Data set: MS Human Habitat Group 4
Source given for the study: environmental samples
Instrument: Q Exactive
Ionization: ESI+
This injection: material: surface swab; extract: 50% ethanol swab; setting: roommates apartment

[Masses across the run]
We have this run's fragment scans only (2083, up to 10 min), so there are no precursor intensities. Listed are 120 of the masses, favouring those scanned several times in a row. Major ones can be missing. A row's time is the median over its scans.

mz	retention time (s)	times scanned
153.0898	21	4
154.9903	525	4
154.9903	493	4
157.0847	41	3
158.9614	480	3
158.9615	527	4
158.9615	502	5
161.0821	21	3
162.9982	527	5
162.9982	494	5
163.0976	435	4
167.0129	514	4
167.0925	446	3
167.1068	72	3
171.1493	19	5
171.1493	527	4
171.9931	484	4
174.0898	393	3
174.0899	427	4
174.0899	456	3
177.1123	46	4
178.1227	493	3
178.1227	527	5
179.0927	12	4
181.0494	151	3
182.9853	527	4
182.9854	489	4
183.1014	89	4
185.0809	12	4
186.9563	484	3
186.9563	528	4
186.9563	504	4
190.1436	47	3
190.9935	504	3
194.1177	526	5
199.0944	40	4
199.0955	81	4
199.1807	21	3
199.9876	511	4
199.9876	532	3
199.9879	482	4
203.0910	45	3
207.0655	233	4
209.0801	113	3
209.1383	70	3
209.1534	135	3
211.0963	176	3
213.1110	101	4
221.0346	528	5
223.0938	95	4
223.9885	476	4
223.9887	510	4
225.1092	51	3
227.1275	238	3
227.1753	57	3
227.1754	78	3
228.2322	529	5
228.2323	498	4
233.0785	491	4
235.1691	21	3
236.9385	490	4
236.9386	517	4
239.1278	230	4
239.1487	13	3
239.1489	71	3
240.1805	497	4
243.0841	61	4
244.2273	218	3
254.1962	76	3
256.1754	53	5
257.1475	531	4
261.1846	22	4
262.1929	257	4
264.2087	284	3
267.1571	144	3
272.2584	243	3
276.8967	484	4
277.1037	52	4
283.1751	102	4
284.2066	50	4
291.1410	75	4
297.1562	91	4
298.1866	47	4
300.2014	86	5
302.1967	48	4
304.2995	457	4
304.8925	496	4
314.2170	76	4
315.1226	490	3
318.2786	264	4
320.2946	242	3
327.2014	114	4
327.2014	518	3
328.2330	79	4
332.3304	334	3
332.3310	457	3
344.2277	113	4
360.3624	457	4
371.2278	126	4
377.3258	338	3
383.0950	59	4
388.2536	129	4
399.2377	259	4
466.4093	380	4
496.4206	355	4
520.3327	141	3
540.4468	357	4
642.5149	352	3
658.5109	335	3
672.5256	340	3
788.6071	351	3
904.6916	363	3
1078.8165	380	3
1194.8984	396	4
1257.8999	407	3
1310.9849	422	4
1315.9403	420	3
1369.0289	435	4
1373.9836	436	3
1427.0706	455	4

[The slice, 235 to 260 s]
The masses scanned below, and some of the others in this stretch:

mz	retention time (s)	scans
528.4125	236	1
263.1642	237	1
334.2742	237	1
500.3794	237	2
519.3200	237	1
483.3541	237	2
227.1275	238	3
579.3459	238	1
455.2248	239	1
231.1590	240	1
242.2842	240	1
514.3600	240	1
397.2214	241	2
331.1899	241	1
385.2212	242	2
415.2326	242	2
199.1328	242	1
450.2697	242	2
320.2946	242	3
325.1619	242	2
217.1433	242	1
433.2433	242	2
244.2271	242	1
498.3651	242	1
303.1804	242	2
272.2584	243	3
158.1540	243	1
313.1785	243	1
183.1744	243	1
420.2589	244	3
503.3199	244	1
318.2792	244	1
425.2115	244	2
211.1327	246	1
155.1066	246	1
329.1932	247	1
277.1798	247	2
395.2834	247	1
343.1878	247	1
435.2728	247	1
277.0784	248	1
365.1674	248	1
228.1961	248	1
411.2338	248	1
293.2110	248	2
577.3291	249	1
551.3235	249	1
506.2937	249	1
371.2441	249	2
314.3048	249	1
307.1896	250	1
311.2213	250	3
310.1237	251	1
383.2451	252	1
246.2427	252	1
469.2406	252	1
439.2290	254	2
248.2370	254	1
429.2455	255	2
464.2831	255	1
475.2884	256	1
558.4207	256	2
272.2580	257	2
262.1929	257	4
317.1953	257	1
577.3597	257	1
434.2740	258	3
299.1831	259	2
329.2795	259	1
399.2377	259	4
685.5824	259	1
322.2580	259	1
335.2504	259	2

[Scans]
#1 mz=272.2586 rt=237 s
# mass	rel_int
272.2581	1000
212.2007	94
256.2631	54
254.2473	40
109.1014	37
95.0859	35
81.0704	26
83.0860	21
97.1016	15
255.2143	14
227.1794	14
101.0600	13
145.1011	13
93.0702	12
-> Ion formula C16H34NO2+; adduct and structure open. Estimated probability 1.00.
Annotated peaks: 272.2581 = C16H34NO2+ (precursor) | 254.2473 = C16H32NO+ (H2O lost) | 212.2007 = C13H26NO+ (C3H8O lost) | 109.1014 = C8H13+ | 101.0600 = C5H9O2+ | 97.1016 = C7H13+ | 95.0859 = C7H11+ | 93.0702 = C7H9+ | 83.0860 = C6H11+ | 81.0704 = C6H9+

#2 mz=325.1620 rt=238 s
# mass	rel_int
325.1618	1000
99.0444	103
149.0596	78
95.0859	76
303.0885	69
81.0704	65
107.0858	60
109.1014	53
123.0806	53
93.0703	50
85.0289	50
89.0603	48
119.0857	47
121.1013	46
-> Ion formula C15H26NaO6+; adduct and structure open. Another ion of the same compound would help confirm this. Estimated probability 0.98.
Annotated peaks: 325.1618 = C15H26NaO6+ (precursor) | 149.0596 = C9H9O2+ | 123.0806 = C8H11O+ | 121.1013 = C9H13+ | 119.0857 = C9H11+ | 109.1014 = C8H13+ | 107.0858 = C8H11+ | 99.0444 = C5H7O2+ | 95.0859 = C7H11+ | 93.0703 = C7H9+ | 89.0603 = C4H9O2+ | 85.0289 = C4H5O2+ | 81.0704 = C6H9+

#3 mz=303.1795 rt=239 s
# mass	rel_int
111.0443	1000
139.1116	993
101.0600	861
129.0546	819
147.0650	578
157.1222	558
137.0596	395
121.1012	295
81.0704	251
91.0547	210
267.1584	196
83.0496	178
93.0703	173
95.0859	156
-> Ion formula C15H27O6+; adduct and structure open. Estimated probability 1.00.
Annotated peaks: 267.1584 = C15H23O4+ (2 H2O lost) | 157.1222 = C9H17O2+ | 147.0650 = C6H11O4+ | 139.1116 = C9H15O+ | 137.0596 = C8H9O2+ | 129.0546 = C6H9O3+ | 121.1012 = C9H13+ | 111.0443 = C6H7O2+ | 101.0600 = C5H9O2+ | 95.0859 = C7H11+ | 93.0703 = C7H9+ | 91.0547 = C7H7+ | 83.0496 = C5H7O+ | 81.0704 = C6H9+

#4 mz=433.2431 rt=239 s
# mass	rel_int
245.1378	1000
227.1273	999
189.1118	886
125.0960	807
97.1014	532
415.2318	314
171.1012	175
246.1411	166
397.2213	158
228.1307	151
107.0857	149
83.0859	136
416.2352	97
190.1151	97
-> Ion formula probably C21H37O9+.
Annotated peaks: 415.2318 = C21H35O8+ (H2O lost) | 397.2213 = C21H33O7+ (2 H2O lost) | 245.1378 = C12H21O5+ | 227.1273 = C12H19O4+ | 189.1118 = C9H17O4+ | 171.1012 = C9H15O3+ | 125.0960 = C8H13O+ | 107.0857 = C8H11+ | 97.1014 = C7H13+ | 83.0859 = C6H11+

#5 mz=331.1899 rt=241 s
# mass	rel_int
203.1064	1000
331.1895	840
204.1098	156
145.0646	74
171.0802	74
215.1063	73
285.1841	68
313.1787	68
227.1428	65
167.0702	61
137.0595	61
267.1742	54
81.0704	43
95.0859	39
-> [M+H]+ of C20H26O4; best candidate, uncertain: 15-Hydroxy-7-oxodehydroabietic acid, CC(C)(O)c1ccc2c(c1)C(=O)CC1C(C)(C(=O)O)CCCC21C. Estimated probability 0.60. Class: Prenol lipids.
Possible structures for C20H26O4 [M+H]+ (probability): 15-Hydroxy-7-oxodehydroabietic acid, CC(C)(O)c1ccc2c(c1)C(=O)CC1C(C)(C(=O)O)CCCC21C (0.60) | none of these (0.40)
Annotated peaks: 331.1895 = C20H27O4+ (precursor) | 313.1787 = C20H25O3+ (H2O lost) | 285.1841 = C19H25O2+ (CH2O2 lost) | 267.1742 = C19H23O+ (CH2O2 + H2O lost) | 227.1428 = C16H19O+ | 215.1063 = C14H15O2+ | 203.1064 = C13H15O2+ | 171.0802 = C12H11O+ | 167.0702 = C9H11O3+ | 145.0646 = C10H9O+ | 137.0595 = C8H9O2+ | 81.0704 = C6H9+

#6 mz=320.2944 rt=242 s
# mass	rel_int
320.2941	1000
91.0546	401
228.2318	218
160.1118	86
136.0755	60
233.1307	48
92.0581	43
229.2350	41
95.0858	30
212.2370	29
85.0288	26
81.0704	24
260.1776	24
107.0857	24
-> Ion formula C21H38NO+; adduct and structure open. Estimated probability 0.95.
Annotated peaks: 320.2941 = C21H38NO+ (precursor) | 228.2318 = C14H30NO+ (C7H8 lost) | 212.2370 = C14H30N+ | 160.1118 = C11H14N+ | 136.0755 = C8H10NO+ | 107.0857 = C8H11+ | 95.0858 = C7H11+ | 91.0546 = C7H7+ | 81.0704 = C6H9+

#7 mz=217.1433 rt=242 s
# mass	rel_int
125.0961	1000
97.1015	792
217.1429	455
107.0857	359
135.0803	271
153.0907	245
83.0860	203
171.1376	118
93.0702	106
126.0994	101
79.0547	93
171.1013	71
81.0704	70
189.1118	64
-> [M+H]+ of C11H20O4; best candidate, uncertain: azelaic acid monoethyl ester, CCOC(=O)CCCCCCCC(=O)O. Estimated probability 0.55.
Possible structures for C11H20O4 [M+H]+ (probability): azelaic acid monoethyl ester, CCOC(=O)CCCCCCCC(=O)O (0.55) | Undecanedioic acid, O=C(O)CCCCCCCCCC(=O)O (0.03) | none of these (0.42)
Annotated peaks: 217.1429 = C11H21O4+ (precursor) | 189.1118 = C9H17O4+ (C2H4 lost) | 171.1376 = C10H19O2+ (CH2O2 lost) | 171.1013 = C9H15O3+ (C2H6O lost) | 153.0907 = C9H13O2+ | 135.0803 = C9H11O+ | 125.0961 = C8H13O+ (C3H8O3 lost) | 107.0857 = C8H11+ | 97.1015 = C7H13+ | 93.0702 = C7H9+ | 83.0860 = C6H11+ | 81.0704 = C6H9+ | 79.0547 = C6H7+

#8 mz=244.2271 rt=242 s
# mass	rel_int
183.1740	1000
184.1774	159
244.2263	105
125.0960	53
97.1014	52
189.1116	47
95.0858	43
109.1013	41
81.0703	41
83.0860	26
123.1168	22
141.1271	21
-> Ion formula C14H30NO2+; adduct and structure open. Estimated probability 0.99.
Annotated peaks: 244.2263 = C14H30NO2+ (precursor) | 183.1740 = C12H23O+ (C2H7NO lost) | 125.0960 = C8H13O+ | 109.1013 = C8H13+ | 97.1014 = C7H13+ | 95.0858 = C7H11+ | 81.0703 = C6H9+

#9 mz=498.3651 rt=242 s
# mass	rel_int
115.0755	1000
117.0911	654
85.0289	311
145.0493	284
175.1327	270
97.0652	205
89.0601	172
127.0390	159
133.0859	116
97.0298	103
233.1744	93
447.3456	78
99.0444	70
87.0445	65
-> Ion formula probably C24H52NO9+. A better scan would help confirm this. Estimated probability 0.68.
Annotated peaks: 233.1744 = C12H25O4+ | 175.1327 = C9H19O3+ | 145.0493 = C6H9O4+ | 127.0390 = C6H7O3+ | 117.0911 = C6H13O2+ | 115.0755 = C6H11O2+ | 99.0444 = C5H7O2+ | 97.0652 = C6H9O+ | 89.0601 = C4H9O2+ | 87.0445 = C4H7O2+ | 85.0289 = C4H5O2+

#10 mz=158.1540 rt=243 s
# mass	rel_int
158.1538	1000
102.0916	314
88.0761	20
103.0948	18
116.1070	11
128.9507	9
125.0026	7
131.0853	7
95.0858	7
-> C9H20NO+; most likely C9H19NO as [M+H]+. No structure assigned. Estimated probability 0.94.
Annotated peaks: 158.1538 = C9H20NO+ (precursor) | 102.0916 = C5H12NO+ (C4H8 lost) | 88.0761 = C4H10NO+ (C5H10 lost)

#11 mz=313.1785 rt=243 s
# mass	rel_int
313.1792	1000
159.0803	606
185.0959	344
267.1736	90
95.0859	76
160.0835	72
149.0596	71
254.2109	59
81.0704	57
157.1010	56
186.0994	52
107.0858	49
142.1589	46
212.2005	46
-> Appears at about the same time as scan 5, and together they fit one molecule, C20H26O4, as [M+H]+ there and [M+H-H2O]+ here. So this ion is probably C20H25O3+.
Possible structures (probability): Cc1c2c(cc3occc13)C1(C)CCCC(C)(C(=O)O)C1CC2 as [M+H]+ (0.11) | C=C(CO)c1ccc2c(c1)C(O)CC1C(C)(C(=O)O)CCCC21C as [M+H-H2O]+ (0.03) | none of these (0.86)
Annotated peaks: 313.1792 = C20H25O3+ (precursor) | 267.1736 = C19H23O+ (CH2O2 lost) | 185.0959 = C13H13O+ | 159.0803 = C11H11O+ | 157.1010 = C12H13+ | 149.0596 = C9H9O2+ | 107.0858 = C8H11+ | 95.0859 = C7H11+ | 81.0704 = C6H9+

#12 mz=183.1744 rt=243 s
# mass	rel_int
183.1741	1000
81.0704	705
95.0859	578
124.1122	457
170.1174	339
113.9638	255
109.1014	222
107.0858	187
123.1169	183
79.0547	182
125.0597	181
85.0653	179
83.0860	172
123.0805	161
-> C12H23O+; most likely C12H22O as [M+H]+. No structure assigned.

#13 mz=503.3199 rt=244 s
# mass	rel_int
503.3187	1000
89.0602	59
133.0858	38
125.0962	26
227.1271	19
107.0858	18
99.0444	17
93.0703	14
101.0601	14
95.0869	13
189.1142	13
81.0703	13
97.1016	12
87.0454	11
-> Ranked ion formulas (unconfirmed): C26H47O9+, score 0.52. The first would be C26H46O9 as [M+H]+. Under C26H47O9+: peaks explained: 227.1271 C12H19O4+, 125.0962 C8H13O+, 107.0858 C8H11+, 101.0601 C5H9O2+, 99.0444 C5H7O2+, 97.1016 C7H13+, 93.0703 C7H9+, 89.0602 C4H9O2+, 81.0703 C6H9+. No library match.

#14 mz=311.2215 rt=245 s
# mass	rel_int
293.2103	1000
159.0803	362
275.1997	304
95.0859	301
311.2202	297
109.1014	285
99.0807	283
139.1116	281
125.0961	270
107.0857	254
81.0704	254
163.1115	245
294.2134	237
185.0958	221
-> Ion formula C18H31O4+; adduct and structure open. Estimated probability 1.00.
Annotated peaks: 311.2202 = C18H31O4+ (precursor) | 293.2103 = C18H29O3+ (H2O lost) | 275.1997 = C18H27O2+ (2 H2O lost) | 163.1115 = C11H15O+ | 159.0803 = C11H11O+ | 139.1116 = C9H15O+ | 125.0961 = C8H13O+ | 109.1014 = C8H13+ | 107.0857 = C8H11+ | 99.0807 = C6H11O+ | 95.0859 = C7H11+ | 81.0704 = C6H9+

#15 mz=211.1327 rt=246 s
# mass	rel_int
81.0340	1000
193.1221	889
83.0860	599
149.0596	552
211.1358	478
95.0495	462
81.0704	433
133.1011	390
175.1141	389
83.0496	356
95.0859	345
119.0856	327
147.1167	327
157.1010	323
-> Ion formula C12H19O3+; adduct and structure open. Estimated probability 1.00.
Annotated peaks: 193.1221 = C12H17O2+ (H2O lost) | 157.1010 = C12H13+ (3 H2O lost) | 149.0596 = C9H9O2+ | 147.1167 = C11H15+ (CH2O2 + H2O lost) | 119.0856 = C9H11+ (C3H8O3 lost) | 95.0859 = C7H11+ | 95.0495 = C6H7O+ | 83.0860 = C6H11+ | 83.0496 = C5H7O+ | 81.0704 = C6H9+ | 81.0340 = C5H5O+

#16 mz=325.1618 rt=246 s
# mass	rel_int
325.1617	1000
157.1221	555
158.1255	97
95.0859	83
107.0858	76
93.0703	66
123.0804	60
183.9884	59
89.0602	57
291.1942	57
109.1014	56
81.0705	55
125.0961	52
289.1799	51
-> C15H26NaO6+; most likely C15H26O6 as [M+Na]+. No structure assigned. Another ion of the same compound would help confirm this. Estimated probability 0.78.
Annotated peaks: 325.1617 = C15H26NaO6+ (precursor) | 157.1221 = C9H17O2+ | 125.0961 = C8H13O+ | 123.0804 = C8H11O+ | 109.1014 = C8H13+ | 107.0858 = C8H11+ | 95.0859 = C7H11+ | 93.0703 = C7H9+ | 89.0602 = C4H9O2+ | 81.0705 = C6H9+

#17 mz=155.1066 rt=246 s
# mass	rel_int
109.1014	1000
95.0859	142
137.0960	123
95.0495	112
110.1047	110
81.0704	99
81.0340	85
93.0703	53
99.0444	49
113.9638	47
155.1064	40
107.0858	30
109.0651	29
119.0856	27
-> Ion formula C9H15O2+; adduct and structure open. Estimated probability 1.00.
Annotated peaks: 155.1064 = C9H15O2+ (precursor) | 137.0960 = C9H13O+ (H2O lost) | 109.1014 = C8H13+ (CH2O2 lost) | 99.0444 = C5H7O2+ (C4H8 lost) | 95.0859 = C7H11+ (C2H4O2 lost) | 95.0495 = C6H7O+ (C3H8O lost) | 93.0703 = C7H9+ (C2H6O2 lost) | 81.0704 = C6H9+ (C3H6O2 lost) | 81.0340 = C5H5O+ (C4H10O lost)

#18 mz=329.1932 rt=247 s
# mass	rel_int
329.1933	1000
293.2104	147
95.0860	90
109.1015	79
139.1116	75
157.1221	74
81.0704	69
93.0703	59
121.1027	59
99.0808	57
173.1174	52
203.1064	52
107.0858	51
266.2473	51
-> By mass alone: 173.1174 C9H17O3+, 109.1015 C8H13+, 107.0858 C8H11+, 99.0808 C6H11O+, 95.0860 C7H11+, 93.0703 C7H9+, 81.0704 C6H9+. No formula scored well. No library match.

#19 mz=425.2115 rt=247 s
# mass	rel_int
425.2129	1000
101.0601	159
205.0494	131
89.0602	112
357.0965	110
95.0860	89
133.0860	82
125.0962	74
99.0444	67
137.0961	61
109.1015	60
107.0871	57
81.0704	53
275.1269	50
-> By mass alone: 137.0961 C9H13O+, 125.0962 C8H13O+, 109.1015 C8H13+, 101.0601 C5H9O2+, 99.0444 C5H7O2+, 95.0860 C7H11+, 89.0602 C4H9O2+, 81.0704 C6H9+. No formula scored well. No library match.

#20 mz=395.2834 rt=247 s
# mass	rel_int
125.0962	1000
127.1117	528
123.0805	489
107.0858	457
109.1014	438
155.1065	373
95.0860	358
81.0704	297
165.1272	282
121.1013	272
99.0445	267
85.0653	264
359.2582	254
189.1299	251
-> By mass alone: 127.1117 C8H15O+, 125.0962 C8H13O+, 123.0805 C8H11O+, 121.1013 C9H13+, 109.1014 C8H13+, 107.0858 C8H11+, 99.0445 C5H7O2+, 95.0860 C7H11+, 85.0653 C5H9O+, 81.0704 C6H9+. No formula scored well. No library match.

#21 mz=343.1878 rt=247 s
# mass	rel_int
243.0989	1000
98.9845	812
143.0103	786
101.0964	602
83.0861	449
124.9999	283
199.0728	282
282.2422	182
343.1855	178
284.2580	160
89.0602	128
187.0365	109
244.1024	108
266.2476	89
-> [M+H]+ of C14H31O7P; best candidate, uncertain: bis(2-butoxyethyl) 2-hydroxyethyl phosphate, CCCCOCCOP(=O)(OCCO)OCCOCCCC. Estimated probability 0.61. Class: Organic phosphoric acids and derivatives.
Possible structures for C14H31O7P [M+H]+ (probability): bis(2-butoxyethyl) 2-hydroxyethyl phosphate, CCCCOCCOP(=O)(OCCO)OCCOCCCC (0.61) | CCCCOCCOCCOP(=O)(O)OCCOCCCC (in silico) (0.05) | none of these (0.34)
Annotated peaks: 343.1855 = C14H32O7P+ (precursor) | 243.0989 = C8H20O6P+ | 199.0728 = C6H16O5P+ | 187.0365 = C4H12O6P+ | 143.0103 = C2H8O5P+ | 124.9999 = C2H6O4P+ | 101.0964 = C6H13O+ | 98.9845 = H4O4P+ | 89.0602 = C4H9O2+ | 83.0861 = C6H11+

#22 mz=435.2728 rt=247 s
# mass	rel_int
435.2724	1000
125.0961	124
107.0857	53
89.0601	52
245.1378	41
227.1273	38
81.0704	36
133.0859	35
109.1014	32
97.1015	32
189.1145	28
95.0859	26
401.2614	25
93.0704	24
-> Ion formula probably C25H39O6+. A better scan would help confirm this. Estimated probability 0.79.
Annotated peaks: 435.2724 = C25H39O6+ (precursor) | 245.1378 = C12H21O5+ | 227.1273 = C12H19O4+ | 125.0961 = C8H13O+ | 109.1014 = C8H13+ | 107.0857 = C8H11+ | 97.1015 = C7H13+ | 95.0859 = C7H11+ | 93.0704 = C7H9+ | 81.0704 = C6H9+

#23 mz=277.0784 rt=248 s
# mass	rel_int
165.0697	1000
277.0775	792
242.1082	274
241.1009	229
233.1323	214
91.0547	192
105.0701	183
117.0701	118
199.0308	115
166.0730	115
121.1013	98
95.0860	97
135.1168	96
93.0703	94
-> [M+H-H2O]+ of C19H15ClO; best candidate, uncertain: (2-Chlorophenyl)diphenylmethanol, OC(c1ccccc1)(c1ccccc1)c1ccccc1Cl. Estimated probability 0.66. Class: Triphenyl compounds.
Possible structures for C19H15ClO [M+H-H2O]+ (probability): (2-Chlorophenyl)diphenylmethanol, OC(c1ccccc1)(c1ccccc1)c1ccccc1Cl (0.66) | (4-chlorophenyl)-diphenylmethanol, OC(c1ccccc1)(c1ccccc1)c1ccc(Cl)cc1 (0.03) | none of these (0.31)
Annotated peaks: 277.0775 = C19H14Cl+ (precursor) | 242.1082 = C19H14+• | 241.1009 = C19H13+ (HCl lost) | 199.0308 = C13H8Cl+ (C6H6 lost) | 165.0697 = C13H9+ | 117.0701 = C9H9+ | 105.0701 = C8H9+ | 93.0703 = C7H9+ | 91.0547 = C7H7+

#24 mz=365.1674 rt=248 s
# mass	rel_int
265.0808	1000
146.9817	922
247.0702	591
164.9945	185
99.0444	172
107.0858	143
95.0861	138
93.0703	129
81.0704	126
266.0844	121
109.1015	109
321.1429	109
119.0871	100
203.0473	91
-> By mass alone: 109.1015 C8H13+, 107.0858 C8H11+, 99.0444 C5H7O2+, 95.0861 C7H11+, 93.0703 C7H9+, 81.0704 C6H9+. No formula scored well. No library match.

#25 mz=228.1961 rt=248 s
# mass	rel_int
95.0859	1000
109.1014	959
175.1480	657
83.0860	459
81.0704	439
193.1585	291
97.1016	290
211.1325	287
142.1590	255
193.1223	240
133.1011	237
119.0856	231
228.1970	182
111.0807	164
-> Ion formula C13H26NO2+; adduct and structure open. Estimated probability 1.00. Class: Fatty Acyls.
Annotated peaks: 228.1970 = C13H26NO2+ (precursor) | 193.1585 = C13H21O+ (H2O + NH3 lost) | 175.1480 = C13H19+ (2 H2O + NH3 lost) | 142.1590 = C9H20N+ (C4H6O2 lost) | 119.0856 = C9H11+ | 111.0807 = C7H11O+ | 109.1014 = C8H13+ | 97.1016 = C7H13+ | 95.0859 = C7H11+ | 83.0860 = C6H11+ | 81.0704 = C6H9+

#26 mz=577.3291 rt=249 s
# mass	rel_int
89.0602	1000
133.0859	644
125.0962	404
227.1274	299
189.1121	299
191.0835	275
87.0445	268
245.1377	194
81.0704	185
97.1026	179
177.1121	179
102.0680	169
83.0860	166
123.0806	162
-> Ranked ion formulas (unconfirmed): C32H50O7P+, score 0.84. Under C32H50O7P+: assigned product ions: 227.1274 C12H19O4+, 191.0835 C8H16O3P+, 189.1121 C9H17O4+, 125.0962 C8H13O+, 123.0806 C8H11O+, 87.0445 C4H7O2+, 83.0860 C6H11+, 81.0704 C6H9+. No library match.

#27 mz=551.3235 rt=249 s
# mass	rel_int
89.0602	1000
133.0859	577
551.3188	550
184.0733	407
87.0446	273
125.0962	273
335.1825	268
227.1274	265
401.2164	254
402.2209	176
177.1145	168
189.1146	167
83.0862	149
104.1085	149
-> By mass alone: 125.0962 C8H13O+, 89.0602 C4H9O2+, 87.0446 C4H7O2+, 83.0862 C6H11+. No formula scored well. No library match.

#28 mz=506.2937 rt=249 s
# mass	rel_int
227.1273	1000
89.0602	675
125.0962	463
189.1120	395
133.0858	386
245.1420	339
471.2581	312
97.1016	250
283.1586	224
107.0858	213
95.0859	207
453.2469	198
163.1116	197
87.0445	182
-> Ion formula probably C24H44NO10+. A better scan would help confirm this. Estimated probability 0.85.
Annotated peaks: 471.2581 = C24H39O9+ (H2O + NH3 lost) | 453.2469 = C24H37O8+ (2 H2O + NH3 lost) | 245.1420 = C15H19NO2+• | 227.1273 = C12H19O4+ | 189.1120 = C9H17O4+ | 163.1116 = C11H15O+ | 125.0962 = C8H13O+ | 107.0858 = C8H11+ | 97.1016 = C7H13+ | 95.0859 = C7H11+ | 89.0602 = C4H9O2+ | 87.0445 = C4H7O2+

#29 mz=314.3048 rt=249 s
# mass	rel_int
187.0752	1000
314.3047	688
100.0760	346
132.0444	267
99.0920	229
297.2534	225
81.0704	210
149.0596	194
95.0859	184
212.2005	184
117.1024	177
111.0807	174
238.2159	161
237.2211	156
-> Ion formula probably C19H40NO2+.

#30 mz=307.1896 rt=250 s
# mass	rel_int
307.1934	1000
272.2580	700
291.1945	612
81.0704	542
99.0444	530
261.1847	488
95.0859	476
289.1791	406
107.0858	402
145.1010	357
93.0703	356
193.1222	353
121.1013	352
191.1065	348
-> Losses from the precursor: H2O to 289.1791, CH2O2 to 261.1847. By mass alone: 145.1010 C11H13+, 121.1013 C9H13+, 107.0858 C8H11+, 99.0444 C5H7O2+, 95.0859 C7H11+, 93.0703 C7H9+, 81.0704 C6H9+. No formula scored well. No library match.

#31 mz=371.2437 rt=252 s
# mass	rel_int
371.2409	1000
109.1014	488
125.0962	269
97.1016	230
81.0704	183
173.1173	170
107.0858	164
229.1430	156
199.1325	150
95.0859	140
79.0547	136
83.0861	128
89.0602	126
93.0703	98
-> By mass alone: 173.1173 C9H17O3+, 125.0962 C8H13O+, 109.1014 C8H13+, 107.0858 C8H11+, 97.1016 C7H13+, 95.0859 C7H11+, 93.0703 C7H9+, 89.0602 C4H9O2+, 83.0861 C6H11+, 81.0704 C6H9+, 79.0547 C6H7+. No formula scored well. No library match.

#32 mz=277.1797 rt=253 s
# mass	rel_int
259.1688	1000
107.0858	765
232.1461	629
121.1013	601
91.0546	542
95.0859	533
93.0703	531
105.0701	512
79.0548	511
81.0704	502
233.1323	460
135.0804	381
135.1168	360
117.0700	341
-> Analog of 8-[3-oxo-2-[(E)-pent-2-enyl]cyclopenten-1-yl]octanoic acid (CCC=CCC1=C(CCCCCCCC(=O)O)CCC1=O); mass difference -16.0313, -CH4. (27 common, 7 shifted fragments) So [M+H]+ of C17H24O3. Treat the relationship as a lead only.
Annotated peaks: 259.1688 = C17H23O2+ (H2O lost) | 135.1168 = C10H15+ | 135.0804 = C9H11O+ | 121.1013 = C9H13+ | 117.0700 = C9H9+ | 107.0858 = C8H11+ | 105.0701 = C8H9+ | 95.0859 = C7H11+ | 93.0703 = C7H9+ | 91.0546 = C7H7+ | 81.0704 = C6H9+ | 79.0548 = C6H7+

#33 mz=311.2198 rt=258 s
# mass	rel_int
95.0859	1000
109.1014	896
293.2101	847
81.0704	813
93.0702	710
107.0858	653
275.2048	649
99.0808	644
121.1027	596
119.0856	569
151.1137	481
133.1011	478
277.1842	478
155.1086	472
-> Ion formula C18H31O4+; adduct and structure open. Estimated probability 1.00. Class: Fatty Acyls.
Annotated peaks: 293.2101 = C18H29O3+ (H2O lost) | 119.0856 = C9H11+ | 109.1014 = C8H13+ | 107.0858 = C8H11+ | 99.0808 = C6H11O+ | 95.0859 = C7H11+ | 93.0702 = C7H9+ | 81.0704 = C6H9+

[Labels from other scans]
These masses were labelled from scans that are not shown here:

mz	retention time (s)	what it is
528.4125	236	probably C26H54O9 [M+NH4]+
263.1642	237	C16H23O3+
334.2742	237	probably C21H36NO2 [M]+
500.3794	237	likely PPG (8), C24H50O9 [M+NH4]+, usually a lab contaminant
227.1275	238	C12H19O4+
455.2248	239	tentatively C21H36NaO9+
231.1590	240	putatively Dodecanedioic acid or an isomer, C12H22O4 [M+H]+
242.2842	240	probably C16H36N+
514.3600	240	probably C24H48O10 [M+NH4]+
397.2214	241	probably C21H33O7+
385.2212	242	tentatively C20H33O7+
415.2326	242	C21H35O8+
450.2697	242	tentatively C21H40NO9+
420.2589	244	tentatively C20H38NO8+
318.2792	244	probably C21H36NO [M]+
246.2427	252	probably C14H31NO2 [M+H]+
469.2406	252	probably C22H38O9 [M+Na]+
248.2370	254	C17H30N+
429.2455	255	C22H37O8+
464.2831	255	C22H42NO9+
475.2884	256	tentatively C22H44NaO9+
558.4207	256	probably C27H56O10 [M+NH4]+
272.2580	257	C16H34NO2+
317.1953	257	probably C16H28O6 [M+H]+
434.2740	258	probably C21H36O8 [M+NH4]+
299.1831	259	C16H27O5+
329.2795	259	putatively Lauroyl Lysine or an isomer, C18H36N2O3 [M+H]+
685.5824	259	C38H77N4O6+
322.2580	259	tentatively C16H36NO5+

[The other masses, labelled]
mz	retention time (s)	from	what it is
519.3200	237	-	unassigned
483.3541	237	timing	probably [M+H]+ of the molecule that gives 500.3794 (likely PPG (8)), usually a lab contaminant
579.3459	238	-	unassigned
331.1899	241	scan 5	tentatively 15-Hydroxy-7-oxodehydroabietic acid, C20H26O4 [M+H]+
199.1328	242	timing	probably [M+H-H2O]+ of the molecule that gives 217.1433 (tentatively azelaic acid monoethyl ester)
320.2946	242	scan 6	C21H38NO+
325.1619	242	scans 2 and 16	probably C15H26O6 [M+Na]+
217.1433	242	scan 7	tentatively azelaic acid monoethyl ester, C11H20O4 [M+H]+
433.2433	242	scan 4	tentatively C21H37O9+
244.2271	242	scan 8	C14H30NO2+
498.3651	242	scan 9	tentatively C24H52NO9+
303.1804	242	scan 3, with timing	probably [M+H]+ of the molecule that gives 325.1619 (C15H26O6)
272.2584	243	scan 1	C16H34NO2+
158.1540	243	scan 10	probably C9H19NO [M+H]+
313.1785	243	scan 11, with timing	probably [M+H-H2O]+ of the molecule that gives 331.1899 (tentatively 15-Hydroxy-7-oxodehydroabietic acid)
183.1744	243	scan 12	probably C12H22O [M+H]+
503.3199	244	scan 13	unassigned
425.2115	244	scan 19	unassigned
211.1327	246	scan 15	C12H19O3+
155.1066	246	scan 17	C9H15O2+
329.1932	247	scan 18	unassigned
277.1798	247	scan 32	probably C17H24O3 [M+H]+
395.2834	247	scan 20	unassigned
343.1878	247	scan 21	tentatively bis(2-butoxyethyl) 2-hydroxyethyl phosphate, C14H31O7P [M+H]+, usually a lab contaminant
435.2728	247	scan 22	tentatively C25H39O6+
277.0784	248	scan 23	tentatively (2-Chlorophenyl)diphenylmethanol, C19H15ClO [M+H-H2O]+
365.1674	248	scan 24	unassigned
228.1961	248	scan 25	C13H26NO2+
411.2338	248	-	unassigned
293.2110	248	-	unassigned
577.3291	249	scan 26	unassigned
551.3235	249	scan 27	unassigned
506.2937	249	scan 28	tentatively C24H44NO10+
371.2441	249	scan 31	unassigned
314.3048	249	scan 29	tentatively C19H40NO2+
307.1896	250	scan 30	unassigned
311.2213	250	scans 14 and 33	C18H31O4+
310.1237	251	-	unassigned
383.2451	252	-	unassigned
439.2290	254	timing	probably [M+Na]+ of the molecule that gives 434.2740 (C21H36O8)
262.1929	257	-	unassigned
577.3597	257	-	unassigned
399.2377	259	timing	probably [M+H-H2O]+ of the molecule that gives 434.2740 (C21H36O8)
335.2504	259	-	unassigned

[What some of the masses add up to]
- At 237 s, 2 masses probably come from one molecule, likely PPG (8) (C24H50O9), usually a lab contaminant: 500.3794 [M+NH4]+ and 483.3541 [M+H]+.
- At 241 s, 2 masses probably come from one molecule, tentatively 15-Hydroxy-7-oxodehydroabietic acid (C20H26O4): 331.1899 [M+H]+ and 313.1785 [M+H-H2O]+.
- At 242 s, 2 masses probably come from one molecule, C15H26O6: 325.1619 [M+Na]+ and 303.1804 [M+H]+.
- At 242 s, 2 masses probably come from one molecule, tentatively azelaic acid monoethyl ester (C11H20O4): 217.1433 [M+H]+ and 199.1328 [M+H-H2O]+.
- At 258 s, 3 masses probably come from one molecule, C21H36O8: 434.2740 [M+NH4]+, 439.2290 [M+Na]+ and 399.2377 [M+H-H2O]+.